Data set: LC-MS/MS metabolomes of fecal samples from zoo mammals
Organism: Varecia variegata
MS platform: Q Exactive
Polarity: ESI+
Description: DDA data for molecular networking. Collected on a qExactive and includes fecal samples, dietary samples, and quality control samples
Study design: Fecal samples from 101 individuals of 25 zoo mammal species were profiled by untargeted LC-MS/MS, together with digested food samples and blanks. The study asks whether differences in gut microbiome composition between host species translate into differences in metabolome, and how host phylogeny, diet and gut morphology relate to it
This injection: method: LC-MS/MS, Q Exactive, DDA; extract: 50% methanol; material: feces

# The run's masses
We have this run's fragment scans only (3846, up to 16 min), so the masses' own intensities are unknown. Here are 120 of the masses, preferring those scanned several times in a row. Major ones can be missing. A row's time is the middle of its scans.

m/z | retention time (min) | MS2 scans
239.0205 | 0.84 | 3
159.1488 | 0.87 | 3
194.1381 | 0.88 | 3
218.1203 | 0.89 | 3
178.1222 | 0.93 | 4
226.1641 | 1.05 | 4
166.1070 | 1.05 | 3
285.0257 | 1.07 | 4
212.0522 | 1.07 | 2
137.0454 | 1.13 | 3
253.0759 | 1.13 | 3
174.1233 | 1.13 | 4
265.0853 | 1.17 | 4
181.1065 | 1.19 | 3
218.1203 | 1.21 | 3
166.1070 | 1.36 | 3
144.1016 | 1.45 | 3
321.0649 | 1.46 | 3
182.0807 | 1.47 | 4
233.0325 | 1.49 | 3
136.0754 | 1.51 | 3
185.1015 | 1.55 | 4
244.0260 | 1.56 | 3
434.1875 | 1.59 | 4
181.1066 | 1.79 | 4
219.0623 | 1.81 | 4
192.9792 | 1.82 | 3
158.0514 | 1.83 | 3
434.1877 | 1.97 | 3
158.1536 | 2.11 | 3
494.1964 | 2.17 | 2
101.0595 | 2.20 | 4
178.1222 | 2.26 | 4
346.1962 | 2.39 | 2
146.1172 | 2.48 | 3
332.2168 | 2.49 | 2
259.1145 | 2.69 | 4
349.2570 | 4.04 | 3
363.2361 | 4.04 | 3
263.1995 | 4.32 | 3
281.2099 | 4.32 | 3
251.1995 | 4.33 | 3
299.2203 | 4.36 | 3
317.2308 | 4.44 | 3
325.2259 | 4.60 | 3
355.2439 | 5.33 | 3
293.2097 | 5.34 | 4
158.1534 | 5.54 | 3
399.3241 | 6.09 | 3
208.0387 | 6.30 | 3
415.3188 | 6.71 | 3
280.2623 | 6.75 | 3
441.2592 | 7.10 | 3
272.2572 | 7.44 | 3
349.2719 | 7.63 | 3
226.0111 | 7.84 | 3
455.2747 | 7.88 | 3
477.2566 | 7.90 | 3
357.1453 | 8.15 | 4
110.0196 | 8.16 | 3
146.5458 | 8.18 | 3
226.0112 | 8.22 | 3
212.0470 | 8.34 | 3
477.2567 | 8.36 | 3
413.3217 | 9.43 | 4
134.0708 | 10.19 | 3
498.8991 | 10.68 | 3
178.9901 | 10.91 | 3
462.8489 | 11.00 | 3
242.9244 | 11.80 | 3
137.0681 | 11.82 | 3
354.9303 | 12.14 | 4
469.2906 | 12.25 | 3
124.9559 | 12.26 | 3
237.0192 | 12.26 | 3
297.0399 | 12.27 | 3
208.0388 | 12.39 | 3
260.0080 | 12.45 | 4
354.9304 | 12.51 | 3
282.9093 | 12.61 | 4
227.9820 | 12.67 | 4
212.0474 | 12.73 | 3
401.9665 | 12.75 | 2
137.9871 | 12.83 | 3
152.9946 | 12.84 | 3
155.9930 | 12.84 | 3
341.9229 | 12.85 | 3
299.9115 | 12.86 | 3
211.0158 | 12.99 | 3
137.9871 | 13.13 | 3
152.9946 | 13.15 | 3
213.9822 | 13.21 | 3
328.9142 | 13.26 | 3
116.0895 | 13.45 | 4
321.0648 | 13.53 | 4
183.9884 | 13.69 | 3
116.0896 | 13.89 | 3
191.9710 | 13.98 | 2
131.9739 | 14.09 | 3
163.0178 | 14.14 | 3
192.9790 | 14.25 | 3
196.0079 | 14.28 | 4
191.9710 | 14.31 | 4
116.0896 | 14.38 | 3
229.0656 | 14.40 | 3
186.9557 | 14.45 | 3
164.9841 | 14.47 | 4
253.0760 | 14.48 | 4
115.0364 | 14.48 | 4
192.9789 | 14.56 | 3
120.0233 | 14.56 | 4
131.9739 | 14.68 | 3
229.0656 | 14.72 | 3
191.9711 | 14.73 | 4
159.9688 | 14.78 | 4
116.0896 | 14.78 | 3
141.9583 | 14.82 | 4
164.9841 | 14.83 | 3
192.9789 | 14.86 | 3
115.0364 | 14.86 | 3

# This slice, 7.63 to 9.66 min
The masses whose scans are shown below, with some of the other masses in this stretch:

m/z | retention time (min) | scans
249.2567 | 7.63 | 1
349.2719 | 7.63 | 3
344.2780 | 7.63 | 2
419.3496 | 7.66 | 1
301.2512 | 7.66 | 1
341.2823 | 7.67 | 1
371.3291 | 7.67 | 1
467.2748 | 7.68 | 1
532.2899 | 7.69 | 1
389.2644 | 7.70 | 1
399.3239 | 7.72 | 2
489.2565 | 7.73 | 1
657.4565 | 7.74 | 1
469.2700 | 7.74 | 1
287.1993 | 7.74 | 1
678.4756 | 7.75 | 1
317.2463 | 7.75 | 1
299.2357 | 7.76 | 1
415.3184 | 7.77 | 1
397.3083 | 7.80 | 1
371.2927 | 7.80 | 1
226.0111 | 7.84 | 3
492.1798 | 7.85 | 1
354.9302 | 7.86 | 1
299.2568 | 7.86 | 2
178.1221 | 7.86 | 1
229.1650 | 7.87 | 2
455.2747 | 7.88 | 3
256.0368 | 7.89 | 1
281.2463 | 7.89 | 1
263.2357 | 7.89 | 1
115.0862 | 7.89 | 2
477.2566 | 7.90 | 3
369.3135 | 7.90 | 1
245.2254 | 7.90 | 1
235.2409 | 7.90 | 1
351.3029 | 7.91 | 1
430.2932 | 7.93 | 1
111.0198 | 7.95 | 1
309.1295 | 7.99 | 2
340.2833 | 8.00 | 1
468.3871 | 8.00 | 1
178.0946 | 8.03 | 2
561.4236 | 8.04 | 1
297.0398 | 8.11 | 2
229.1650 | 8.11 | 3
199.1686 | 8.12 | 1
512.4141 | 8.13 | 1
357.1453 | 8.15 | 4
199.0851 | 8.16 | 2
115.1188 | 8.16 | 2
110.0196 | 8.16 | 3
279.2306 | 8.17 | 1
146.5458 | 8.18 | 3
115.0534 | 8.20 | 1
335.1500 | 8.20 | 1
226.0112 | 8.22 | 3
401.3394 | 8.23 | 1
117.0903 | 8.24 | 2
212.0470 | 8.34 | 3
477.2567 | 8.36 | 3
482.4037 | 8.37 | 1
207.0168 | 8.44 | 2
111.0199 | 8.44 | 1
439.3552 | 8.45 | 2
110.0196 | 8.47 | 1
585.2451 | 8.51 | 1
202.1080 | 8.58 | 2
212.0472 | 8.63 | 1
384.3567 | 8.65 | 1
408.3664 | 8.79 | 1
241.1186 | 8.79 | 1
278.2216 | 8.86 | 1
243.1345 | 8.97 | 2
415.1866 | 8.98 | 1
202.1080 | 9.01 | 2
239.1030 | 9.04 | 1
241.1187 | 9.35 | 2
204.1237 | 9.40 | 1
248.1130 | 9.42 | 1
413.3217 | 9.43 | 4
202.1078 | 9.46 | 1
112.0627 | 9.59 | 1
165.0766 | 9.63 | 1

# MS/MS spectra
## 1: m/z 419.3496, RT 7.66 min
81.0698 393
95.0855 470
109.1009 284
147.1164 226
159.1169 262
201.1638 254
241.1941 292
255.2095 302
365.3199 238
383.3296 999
Composition C27H47O3+; not identified further. Estimated probability 1.00.
Fragment ions:
  81.0698 = C6H9+
  95.0855 = C7H11+
  109.1009 = C8H13+
  147.1164 = C11H15+
  159.1169 = C12H15+
  201.1638 = C15H21+
  365.3199 = C27H41+ (3 H2O lost)
  383.3296 = C27H43O+ (2 H2O lost)

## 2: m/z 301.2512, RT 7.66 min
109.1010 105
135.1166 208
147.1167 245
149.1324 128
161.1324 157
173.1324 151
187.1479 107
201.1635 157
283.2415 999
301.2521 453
Composition C21H33O+; not identified further. Estimated probability 1.00.
Fragment ions:
  109.1010 = C8H13+
  135.1166 = C10H15+
  147.1167 = C11H15+
  149.1324 = C11H17+
  161.1324 = C12H17+
  173.1324 = C13H17+
  187.1479 = C14H19+
  201.1635 = C15H21+
  283.2415 = C21H31+ (H2O lost)
  301.2521 = C21H33O+ precursor

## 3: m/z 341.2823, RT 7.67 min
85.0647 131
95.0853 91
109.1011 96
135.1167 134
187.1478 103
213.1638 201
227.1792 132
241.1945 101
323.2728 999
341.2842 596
Composition C24H37O+; not identified further. Estimated probability 1.00.
Chance of each structure:
  CC(CCC=O)C1CCC2C3CCC4CC(O)CCC4(C)C3=CCC12C as [M+H-H2O]+: 4%
  CC(=O)CCCC1CCC2C3CC=C4CC(O)CCC4(C)C3CCC12C as [M+H-H2O]+: 3%
  Lithocholic acid, CC(CCC(=O)O)C1CCC2C3CCC4CC(O)CCC4(C)C3CCC12C as [M+H-2H2O]+: 3%
  not listed: 90%
Fragment ions:
  85.0647 = C5H9O+
  95.0853 = C7H11+
  109.1011 = C8H13+
  135.1167 = C10H15+
  187.1478 = C14H19+
  213.1638 = C16H21+
  227.1792 = C17H23+
  241.1945 = C18H25+
  323.2728 = C24H35+ (H2O lost)
  341.2842 = C24H37O+ precursor

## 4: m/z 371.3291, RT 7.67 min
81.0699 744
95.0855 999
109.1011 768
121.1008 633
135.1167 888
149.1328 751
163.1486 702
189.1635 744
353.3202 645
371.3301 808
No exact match. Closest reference: 24(S)-hydroxycholesterol, CC(C)C(O)CCC(C)C1CCC2C3CC=C4CC(O)CCC4(C)C3CCC12C ([M+H-H2O]+ 385.3465), shifted by -14.0157 (-CH2). That gives C26H43O+. The formula is firmer than the structure.
Fragment ions:
  81.0699 = C6H9+
  95.0855 = C7H11+
  109.1011 = C8H13+
  121.1008 = C9H13+
  135.1167 = C10H15+
  149.1328 = C11H17+
  163.1486 = C12H19+
  189.1635 = C14H21+
  353.3202 = C26H41+ (H2O lost)
  371.3301 = C26H43O+ precursor

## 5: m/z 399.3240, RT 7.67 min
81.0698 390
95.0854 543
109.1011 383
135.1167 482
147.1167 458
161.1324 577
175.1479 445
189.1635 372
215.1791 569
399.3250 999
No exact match. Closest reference: ChenoDeoxyCholic acid, CC(CCC(=O)O)C1CCC2C3C(O)CC4CC(O)CCC4(C)C3CCC12C ([M+H-2H2O]+ 357.2788), shifted by +42.0470 (+C3H6). Ion formula C27H43O2+.
Fragment ions:
  81.0698 = C6H9+
  95.0854 = C7H11+
  109.1011 = C8H13+
  135.1167 = C10H15+
  147.1167 = C11H15+
  161.1324 = C12H17+
  175.1479 = C13H19+
  189.1635 = C14H21+
  215.1791 = C16H23+
  399.3250 = C27H43O2+ precursor

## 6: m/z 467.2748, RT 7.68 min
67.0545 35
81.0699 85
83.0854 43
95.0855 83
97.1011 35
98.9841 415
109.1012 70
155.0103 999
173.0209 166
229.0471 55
Composition C22H44O8P+; not identified further. Estimated probability 0.99. Class: Glycerophospholipids.
Fragment ions:
  81.0699 = C6H9+
  83.0854 = C6H11+
  95.0855 = C7H11+
  98.9841 = H4O4P+
  109.1012 = C8H13+
  155.0103 = C3H8O5P+
  173.0209 = C3H10O6P+
  229.0471 = C6H14O7P+

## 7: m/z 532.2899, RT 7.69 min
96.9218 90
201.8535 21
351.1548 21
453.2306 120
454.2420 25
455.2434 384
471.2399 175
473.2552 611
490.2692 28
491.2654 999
Unassigned.

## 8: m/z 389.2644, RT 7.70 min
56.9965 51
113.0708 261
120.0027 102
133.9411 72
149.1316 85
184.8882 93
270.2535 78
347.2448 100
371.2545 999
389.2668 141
Precursor loses H2O to 371.2545. Candidate ion formulas, none certain: C20H33N6O2+, score 0.83. If right, neutral C20H32N6O2, [M+H]+. Under C20H33N6O2+: fragments: 371.2545 C20H31N6O+, 347.2448 C19H31N4O2+, 149.1316 C11H17+, 113.0708 C5H9N2O+, 56.9965 C2HO2+.

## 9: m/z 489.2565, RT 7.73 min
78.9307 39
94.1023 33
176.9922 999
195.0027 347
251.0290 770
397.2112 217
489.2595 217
A weak lead: LPG O-16:2, C22H43O8P, [M+Na]+. Estimated probability 0.53.
Fragment ions:
  176.9922 = C3H7NaO5P+
  195.0027 = C3H9NaO6P+
  251.0290 = C6H13NaO7P+
  397.2112 = C19H35NaO5P+ (C3H8O3 lost)
  489.2595 = C22H43NaO8P+ precursor

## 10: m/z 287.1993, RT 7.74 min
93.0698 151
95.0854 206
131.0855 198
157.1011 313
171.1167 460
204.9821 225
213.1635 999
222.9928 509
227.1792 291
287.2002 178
Composition C19H27O2+; not identified further. Estimated probability 0.99.
Fragment ions:
  93.0698 = C7H9+
  95.0854 = C7H11+
  131.0855 = C10H11+
  157.1011 = C12H13+
  171.1167 = C13H15+
  213.1635 = C16H21+ (C3H6O2 lost)
  227.1792 = C17H23+ (C2H4O2 lost)
  287.2002 = C19H27O2+ precursor

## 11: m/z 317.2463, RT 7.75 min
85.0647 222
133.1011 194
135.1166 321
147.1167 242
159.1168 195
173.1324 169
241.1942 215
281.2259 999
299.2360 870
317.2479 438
[M+H]+ of C21H32O2. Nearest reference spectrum pregnenolone, CC(=O)C1CCC2C3CC=C4CC(O)CCC4(C)C3CCC12C; the fit is partial, so an isomer is as likely.
Fragment ions:
  85.0647 = C5H9O+
  133.1011 = C10H13+
  135.1166 = C10H15+
  147.1167 = C11H15+
  159.1168 = C12H15+
  173.1324 = C13H17+
  241.1942 = C18H25+ (C3H8O2 lost)
  281.2259 = C21H29+ (2 H2O lost)
  299.2360 = C21H31O+ (H2O lost)
  317.2479 = C21H33O2+ precursor

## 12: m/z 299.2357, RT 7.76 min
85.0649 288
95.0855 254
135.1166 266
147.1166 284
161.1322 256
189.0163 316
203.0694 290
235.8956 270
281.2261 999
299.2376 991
Elutes with scan 11, and the two masses fit one molecule, C21H32O2, as [M+H]+ there and [M+H-H2O]+ here. The ion is then C21H31O+.
Chance of each structure:
  5beta-pregnan-3,20-dione, CC(=O)C1CCC2C3CCC4CC(=O)CCC4(C)C3CCC12C as [M+H-H2O]+: 46%
  CC(=O)C1CCC2C3C=CC4=CCCCC4(C)C3CCC12C as [M+H]+: 18%
  CC(=O)C1CCC2C3CC=C4CCCCC4(C)C3C(O)CC12C as [M+H-H2O]+: 13%
  not listed: 23%
Fragment ions:
  85.0649 = C5H9O+
  95.0855 = C7H11+
  135.1166 = C10H15+
  147.1166 = C11H15+
  161.1322 = C12H17+
  281.2261 = C21H29+ (H2O lost)
  299.2376 = C21H31O+ precursor

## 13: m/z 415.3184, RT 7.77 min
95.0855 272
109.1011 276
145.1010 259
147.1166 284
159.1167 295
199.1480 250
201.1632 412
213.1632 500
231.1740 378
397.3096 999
Composition C27H43O3+; not identified further. Estimated probability 1.00.
Fragment ions:
  95.0855 = C7H11+
  109.1011 = C8H13+
  145.1010 = C11H13+
  147.1166 = C11H15+
  159.1167 = C12H15+
  199.1480 = C15H19+
  201.1632 = C15H21+
  213.1632 = C16H21+
  231.1740 = C16H23O+
  397.3096 = C27H41O2+ (H2O lost)

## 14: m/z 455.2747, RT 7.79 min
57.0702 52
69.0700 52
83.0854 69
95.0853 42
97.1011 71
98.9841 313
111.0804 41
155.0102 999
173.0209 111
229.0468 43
Composition C21H44O8P+; not identified further. Estimated probability 0.98.
Fragment ions:
  57.0702 = C4H9+
  69.0700 = C5H9+
  83.0854 = C6H11+
  95.0853 = C7H11+
  97.1011 = C7H13+
  98.9841 = H4O4P+
  111.0804 = C7H11O+
  155.0102 = C3H8O5P+
  173.0209 = C3H10O6P+
  229.0468 = C6H14O7P+

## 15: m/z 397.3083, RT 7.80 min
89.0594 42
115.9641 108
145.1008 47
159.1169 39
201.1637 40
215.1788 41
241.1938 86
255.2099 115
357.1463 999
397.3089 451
Composition C27H41O2+; not identified further. This scan alone may not settle the call. Much of the strong signal is not assigned to this ion.

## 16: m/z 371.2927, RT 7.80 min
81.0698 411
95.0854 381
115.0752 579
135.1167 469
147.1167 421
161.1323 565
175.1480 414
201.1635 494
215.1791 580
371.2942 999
[M+H-2H2O]+ of C25H42O4; probably Methyl Deoxycholate, COC(=O)CCC(C)C1CCC2C3CCC4CC(O)CCC4(C)C3CC(O)C12C or a near isomer. Estimated probability 0.83.
Chance of each structure:
  Methyl Deoxycholate, COC(=O)CCC(C)C1CCC2C3CCC4CC(O)CCC4(C)C3CC(O)C12C as [M+H-2H2O]+: 48%
  COC(=O)CCC(C)C1CCC2C3C(O)CC4CC(O)CCC4(C)C3CCC12C as [M+H-2H2O]+: 6%
  COC(=O)CCC(C)C1CCC2C3CCC4C=CCCC4(C)C3CC(O)C12C as [M+H-H2O]+: 5%
  COC(=O)CCC(C)C1CCC2C3CCC4CC(O)CCC4(C)C3C(O)CC12C as [M+H-2H2O]+: 5%
  CC(CCC(=O)O)C1(C)CCC2C3C(O)CC4CC(O)CCC4(C)C3CCC21C as [M+H-2H2O]+: 3%
  not listed: 33%
Fragment ions:
  81.0698 = C6H9+
  95.0854 = C7H11+
  115.0752 = C6H11O2+
  135.1167 = C10H15+
  147.1167 = C11H15+
  161.1323 = C12H17+
  175.1480 = C13H19+
  201.1635 = C15H21+
  215.1791 = C16H23+
  371.2942 = C25H39O2+ precursor

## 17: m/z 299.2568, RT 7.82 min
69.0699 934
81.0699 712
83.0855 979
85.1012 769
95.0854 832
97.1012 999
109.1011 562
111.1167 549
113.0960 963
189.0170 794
Composition C18H35O3+; not identified further. Estimated probability 1.00.
Fragment ions:
  69.0699 = C5H9+
  81.0699 = C6H9+
  83.0855 = C6H11+
  85.1012 = C6H13+
  95.0854 = C7H11+
  97.1012 = C7H13+
  109.1011 = C8H13+
  111.1167 = C8H15+
  113.0960 = C7H13O+

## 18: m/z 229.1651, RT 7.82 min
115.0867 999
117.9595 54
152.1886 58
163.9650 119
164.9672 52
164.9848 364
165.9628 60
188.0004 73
Composition C10H21N4O2+; not identified further. Estimated probability 0.99.
Fragment ions:
  115.0867 = C5H11N2O+

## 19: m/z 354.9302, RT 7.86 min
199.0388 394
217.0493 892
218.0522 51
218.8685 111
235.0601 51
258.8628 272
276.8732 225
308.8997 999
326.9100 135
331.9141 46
Reads as inorganic or metal-containing ion. This scan alone may not settle the call. Estimated probability 0.78.

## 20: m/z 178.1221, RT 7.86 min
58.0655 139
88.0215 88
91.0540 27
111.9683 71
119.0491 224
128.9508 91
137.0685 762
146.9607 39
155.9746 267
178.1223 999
Best ion formula, uncertain: C11H16NO+.

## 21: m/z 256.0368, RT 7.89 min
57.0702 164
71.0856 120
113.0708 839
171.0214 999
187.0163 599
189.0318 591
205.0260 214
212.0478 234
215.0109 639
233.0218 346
Precursor loses CO2 to 212.0478. Fragments with one fitting formula: 113.0708 C5H9N2O+.

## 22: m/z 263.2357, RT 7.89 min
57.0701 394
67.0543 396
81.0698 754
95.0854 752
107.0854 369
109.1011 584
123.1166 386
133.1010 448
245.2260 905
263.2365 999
Composition C18H31O+; not identified further. Estimated probability 1.00.
Fragment ions:
  57.0701 = C4H9+
  67.0543 = C5H7+
  81.0698 = C6H9+
  95.0854 = C7H11+
  107.0854 = C8H11+
  109.1011 = C8H13+
  123.1166 = C9H15+
  133.1010 = C10H13+
  245.2260 = C18H29+ (H2O lost)
  263.2365 = C18H31O+ precursor

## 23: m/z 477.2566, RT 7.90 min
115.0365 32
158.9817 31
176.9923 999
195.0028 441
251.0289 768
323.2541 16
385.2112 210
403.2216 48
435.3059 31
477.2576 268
A weak lead: LPG O-15:1, C21H43O8P, [M+Na]+. Estimated probability 0.60.
Fragment ions:
  176.9923 = C3H7NaO5P+
  195.0028 = C3H9NaO6P+
  251.0289 = C6H13NaO7P+
  385.2112 = C18H35NaO5P+ (C3H8O3 lost)
  403.2216 = C18H37NaO6P+ (C3H6O2 lost)
  477.2576 = C21H43NaO8P+ precursor

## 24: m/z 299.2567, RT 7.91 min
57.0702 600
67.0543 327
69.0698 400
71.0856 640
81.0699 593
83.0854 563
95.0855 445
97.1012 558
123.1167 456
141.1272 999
Composition C18H35O3+; not identified further. Estimated probability 1.00. Class: Fatty Acyls.
Fragment ions:
  57.0702 = C4H9+
  67.0543 = C5H7+
  69.0698 = C5H9+
  71.0856 = C5H11+
  81.0699 = C6H9+
  83.0854 = C6H11+
  95.0855 = C7H11+
  97.1012 = C7H13+
  123.1167 = C9H15+
  141.1272 = C9H17O+

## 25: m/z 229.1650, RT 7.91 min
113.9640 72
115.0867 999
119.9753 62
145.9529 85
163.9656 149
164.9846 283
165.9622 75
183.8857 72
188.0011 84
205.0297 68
Composition C10H21N4O2+; not identified further. Estimated probability 0.99.
Fragment ions:
  115.0867 = C5H11N2O+

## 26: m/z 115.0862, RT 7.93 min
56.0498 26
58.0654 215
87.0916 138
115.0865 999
C5H11N2O+; most likely C5H10N2O as [M+H]+. No structure assigned. Estimated probability 0.90.
Chance of each structure for C5H10N2O [M+H]+:
  1,3-Dimethyl-2-imidazolidinone, CN1CCN(C)C1=O: 34%
  1-methylpiperazin-2-one, CN1CCNCC1=O: 7%
  not listed: 59%
Fragment ions:
  56.0498 = C3H6N+ (C2H5NO lost)
  58.0654 = C3H8N+ (C2H3NO lost)
  87.0916 = C4H11N2+ (CO lost)
  115.0865 = C5H11N2O+ precursor

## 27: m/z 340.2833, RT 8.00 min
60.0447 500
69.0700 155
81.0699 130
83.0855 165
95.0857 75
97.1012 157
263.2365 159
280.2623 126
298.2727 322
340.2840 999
C20H38NO3+; most likely C20H37NO3 as [M+H]+. No structure assigned. Estimated probability 0.77.
Fragment ions:
  60.0447 = C2H6NO+
  69.0700 = C5H9+
  81.0699 = C6H9+
  83.0855 = C6H11+
  95.0857 = C7H11+
  97.1012 = C7H13+
  263.2365 = C18H31O+ (C2H7NO2 lost)
  280.2623 = C18H34NO+ (C2H4O2 lost)
  340.2840 = C20H38NO3+ precursor

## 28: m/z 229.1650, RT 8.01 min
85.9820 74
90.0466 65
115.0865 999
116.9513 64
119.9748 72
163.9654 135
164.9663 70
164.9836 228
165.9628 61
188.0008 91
Composition C10H21N4O2+; not identified further. Estimated probability 0.99.
Fragment ions:
  115.0865 = C5H11N2O+

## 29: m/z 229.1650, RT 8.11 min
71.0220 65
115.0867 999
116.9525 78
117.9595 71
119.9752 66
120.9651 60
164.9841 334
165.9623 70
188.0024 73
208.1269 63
Composition C10H21N4O2+; not identified further. Estimated probability 0.99.
Fragment ions:
  115.0867 = C5H11N2O+

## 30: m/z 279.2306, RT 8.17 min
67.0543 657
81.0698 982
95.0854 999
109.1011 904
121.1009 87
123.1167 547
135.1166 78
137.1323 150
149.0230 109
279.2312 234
Composition C18H31O2+; not identified further. Estimated probability 1.00.
Fragment ions:
  67.0543 = C5H7+
  81.0698 = C6H9+
  95.0854 = C7H11+
  109.1011 = C8H13+
  121.1009 = C9H13+
  123.1167 = C9H15+
  135.1166 = C10H15+
  137.1323 = C10H17+
  279.2312 = C18H31O2+ precursor

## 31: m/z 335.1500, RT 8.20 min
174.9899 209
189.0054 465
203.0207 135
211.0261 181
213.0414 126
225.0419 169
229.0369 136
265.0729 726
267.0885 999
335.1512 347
Reads as metal adduct ion. Estimated probability 0.57.

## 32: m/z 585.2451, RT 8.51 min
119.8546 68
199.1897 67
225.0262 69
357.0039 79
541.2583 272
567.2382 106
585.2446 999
Precursor loses CO2 to 541.2583. Candidate ion formulas, none certain: C34H34N4NaO4+, score 0.16.

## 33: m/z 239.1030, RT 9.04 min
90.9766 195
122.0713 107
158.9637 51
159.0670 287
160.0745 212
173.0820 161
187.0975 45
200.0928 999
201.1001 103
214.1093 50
Candidate ion formulas, none certain: C12H11N6+, score 0.87. Under C12H11N6+: peaks explained: 200.0928 C10H10N5+, 173.0820 C9H9N4+, 159.0670 C8H7N4+, 122.0713 C6H8N3+.

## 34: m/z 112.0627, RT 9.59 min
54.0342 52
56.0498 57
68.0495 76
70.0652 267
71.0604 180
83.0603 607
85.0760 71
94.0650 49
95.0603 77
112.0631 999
Fragments with one fitting formula: 95.0603 C5H7N2+, 83.0603 C4H7N2+, 71.0604 C3H7N2+, 70.0652 C4H8N+, 68.0495 C4H6N+, 56.0498 C3H6N+, 54.0342 C3H4N+.

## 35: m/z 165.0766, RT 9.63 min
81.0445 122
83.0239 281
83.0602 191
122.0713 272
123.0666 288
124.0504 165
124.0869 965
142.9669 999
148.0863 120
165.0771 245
Best ion formula, uncertain: C7H9N4O+.

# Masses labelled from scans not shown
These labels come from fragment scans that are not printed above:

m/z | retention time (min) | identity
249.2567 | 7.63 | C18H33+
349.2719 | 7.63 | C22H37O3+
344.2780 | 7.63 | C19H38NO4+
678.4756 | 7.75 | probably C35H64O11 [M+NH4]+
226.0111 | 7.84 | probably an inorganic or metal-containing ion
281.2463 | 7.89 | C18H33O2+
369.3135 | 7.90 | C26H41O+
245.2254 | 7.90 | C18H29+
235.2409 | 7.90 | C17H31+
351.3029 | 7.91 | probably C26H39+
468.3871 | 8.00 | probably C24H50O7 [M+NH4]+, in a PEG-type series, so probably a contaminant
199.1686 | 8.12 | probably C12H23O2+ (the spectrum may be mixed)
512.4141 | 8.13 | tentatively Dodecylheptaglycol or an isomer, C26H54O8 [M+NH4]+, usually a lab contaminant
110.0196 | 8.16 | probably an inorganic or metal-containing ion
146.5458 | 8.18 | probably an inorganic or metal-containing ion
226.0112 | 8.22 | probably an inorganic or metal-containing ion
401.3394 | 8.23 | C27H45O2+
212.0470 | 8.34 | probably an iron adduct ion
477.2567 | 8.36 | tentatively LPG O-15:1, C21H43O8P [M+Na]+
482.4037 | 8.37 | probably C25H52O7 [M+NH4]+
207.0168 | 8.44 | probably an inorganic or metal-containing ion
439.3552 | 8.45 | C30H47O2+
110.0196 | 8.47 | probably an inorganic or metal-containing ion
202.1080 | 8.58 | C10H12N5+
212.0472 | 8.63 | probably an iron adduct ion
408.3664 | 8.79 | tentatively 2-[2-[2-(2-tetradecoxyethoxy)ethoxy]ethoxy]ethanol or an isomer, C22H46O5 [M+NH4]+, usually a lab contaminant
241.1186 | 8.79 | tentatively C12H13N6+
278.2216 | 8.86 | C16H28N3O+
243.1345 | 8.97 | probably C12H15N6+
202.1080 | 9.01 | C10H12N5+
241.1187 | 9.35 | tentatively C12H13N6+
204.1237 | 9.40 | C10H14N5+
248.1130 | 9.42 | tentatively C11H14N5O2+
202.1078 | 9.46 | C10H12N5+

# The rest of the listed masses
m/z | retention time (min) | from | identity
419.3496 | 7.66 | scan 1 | C27H47O3+
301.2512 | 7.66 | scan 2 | C21H33O+
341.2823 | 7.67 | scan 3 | C24H37O+
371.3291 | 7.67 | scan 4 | C26H43O+
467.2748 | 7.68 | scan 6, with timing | probably [M+H]+ of the molecule that gives 489.2565 (tentatively LPG O-16:2)
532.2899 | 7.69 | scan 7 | unlabelled
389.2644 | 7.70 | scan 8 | unlabelled
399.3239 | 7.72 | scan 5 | C27H43O2+
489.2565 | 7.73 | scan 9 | tentatively LPG O-16:2, C22H43O8P [M+Na]+
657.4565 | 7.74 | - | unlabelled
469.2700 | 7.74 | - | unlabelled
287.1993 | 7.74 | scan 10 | C19H27O2+
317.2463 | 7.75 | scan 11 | tentatively pregnenolone or an isomer, C21H32O2 [M+H]+
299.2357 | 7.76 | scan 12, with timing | probably [M+H-H2O]+ of the molecule that gives 317.2463 (tentatively pregnenolone or an isomer)
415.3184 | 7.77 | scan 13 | C27H43O3+
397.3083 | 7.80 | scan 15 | probably C27H41O2+ (the spectrum may be mixed)
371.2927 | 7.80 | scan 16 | likely Methyl Deoxycholate or an isomer, C25H42O4 [M+H-2H2O]+
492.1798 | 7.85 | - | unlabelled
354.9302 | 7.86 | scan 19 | probably an inorganic or metal-containing ion
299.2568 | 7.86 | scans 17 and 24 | C18H35O3+
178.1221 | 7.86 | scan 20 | tentatively C11H16NO+
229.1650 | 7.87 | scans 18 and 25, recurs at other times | C10H21N4O2+ (perhaps background, or a peak's tail)
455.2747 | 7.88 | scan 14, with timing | probably [M+H]+ of the molecule that gives 477.2566 (tentatively LPG O-15:1)
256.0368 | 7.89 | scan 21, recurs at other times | unlabelled (perhaps background, or a peak's tail)
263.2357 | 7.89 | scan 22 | C18H31O+
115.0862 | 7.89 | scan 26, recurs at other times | probably C5H10N2O [M+H]+ (perhaps background, or a peak's tail)
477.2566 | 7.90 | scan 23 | tentatively LPG O-15:1, C21H43O8P [M+Na]+
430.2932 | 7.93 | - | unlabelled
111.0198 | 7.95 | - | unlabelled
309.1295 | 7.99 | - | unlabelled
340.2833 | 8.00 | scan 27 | probably C20H37NO3 [M+H]+
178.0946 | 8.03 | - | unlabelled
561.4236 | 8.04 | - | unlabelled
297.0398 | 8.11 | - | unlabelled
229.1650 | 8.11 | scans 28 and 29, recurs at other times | C10H21N4O2+ (perhaps background, or a peak's tail)
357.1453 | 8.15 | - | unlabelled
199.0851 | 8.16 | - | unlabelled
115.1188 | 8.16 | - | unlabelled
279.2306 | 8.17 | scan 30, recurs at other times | C18H31O2+ (perhaps background, or a peak's tail)
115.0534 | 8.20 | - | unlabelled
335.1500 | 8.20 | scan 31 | probably a metal adduct ion
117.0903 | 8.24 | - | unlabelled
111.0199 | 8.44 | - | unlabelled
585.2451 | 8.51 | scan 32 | unlabelled
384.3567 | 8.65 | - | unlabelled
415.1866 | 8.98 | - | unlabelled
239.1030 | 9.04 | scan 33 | unlabelled
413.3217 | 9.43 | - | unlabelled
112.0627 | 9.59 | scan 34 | unlabelled
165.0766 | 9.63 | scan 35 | tentatively C7H9N4O+

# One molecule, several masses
- At 7.73 min, 2 masses probably come from one molecule, tentatively LPG O-16:2 (C22H43O8P): 489.2565 [M+Na]+ and 467.2748 [M+H]+.
- At 7.75 min, 2 masses probably come from one molecule, tentatively pregnenolone or an isomer (C21H32O2): 317.2463 [M+H]+ and 299.2357 [M+H-H2O]+.
- At 7.90 min, 2 masses probably come from one molecule, tentatively LPG O-15:1 (C21H43O8P): 477.2566 [M+Na]+ and 455.2747 [M+H]+.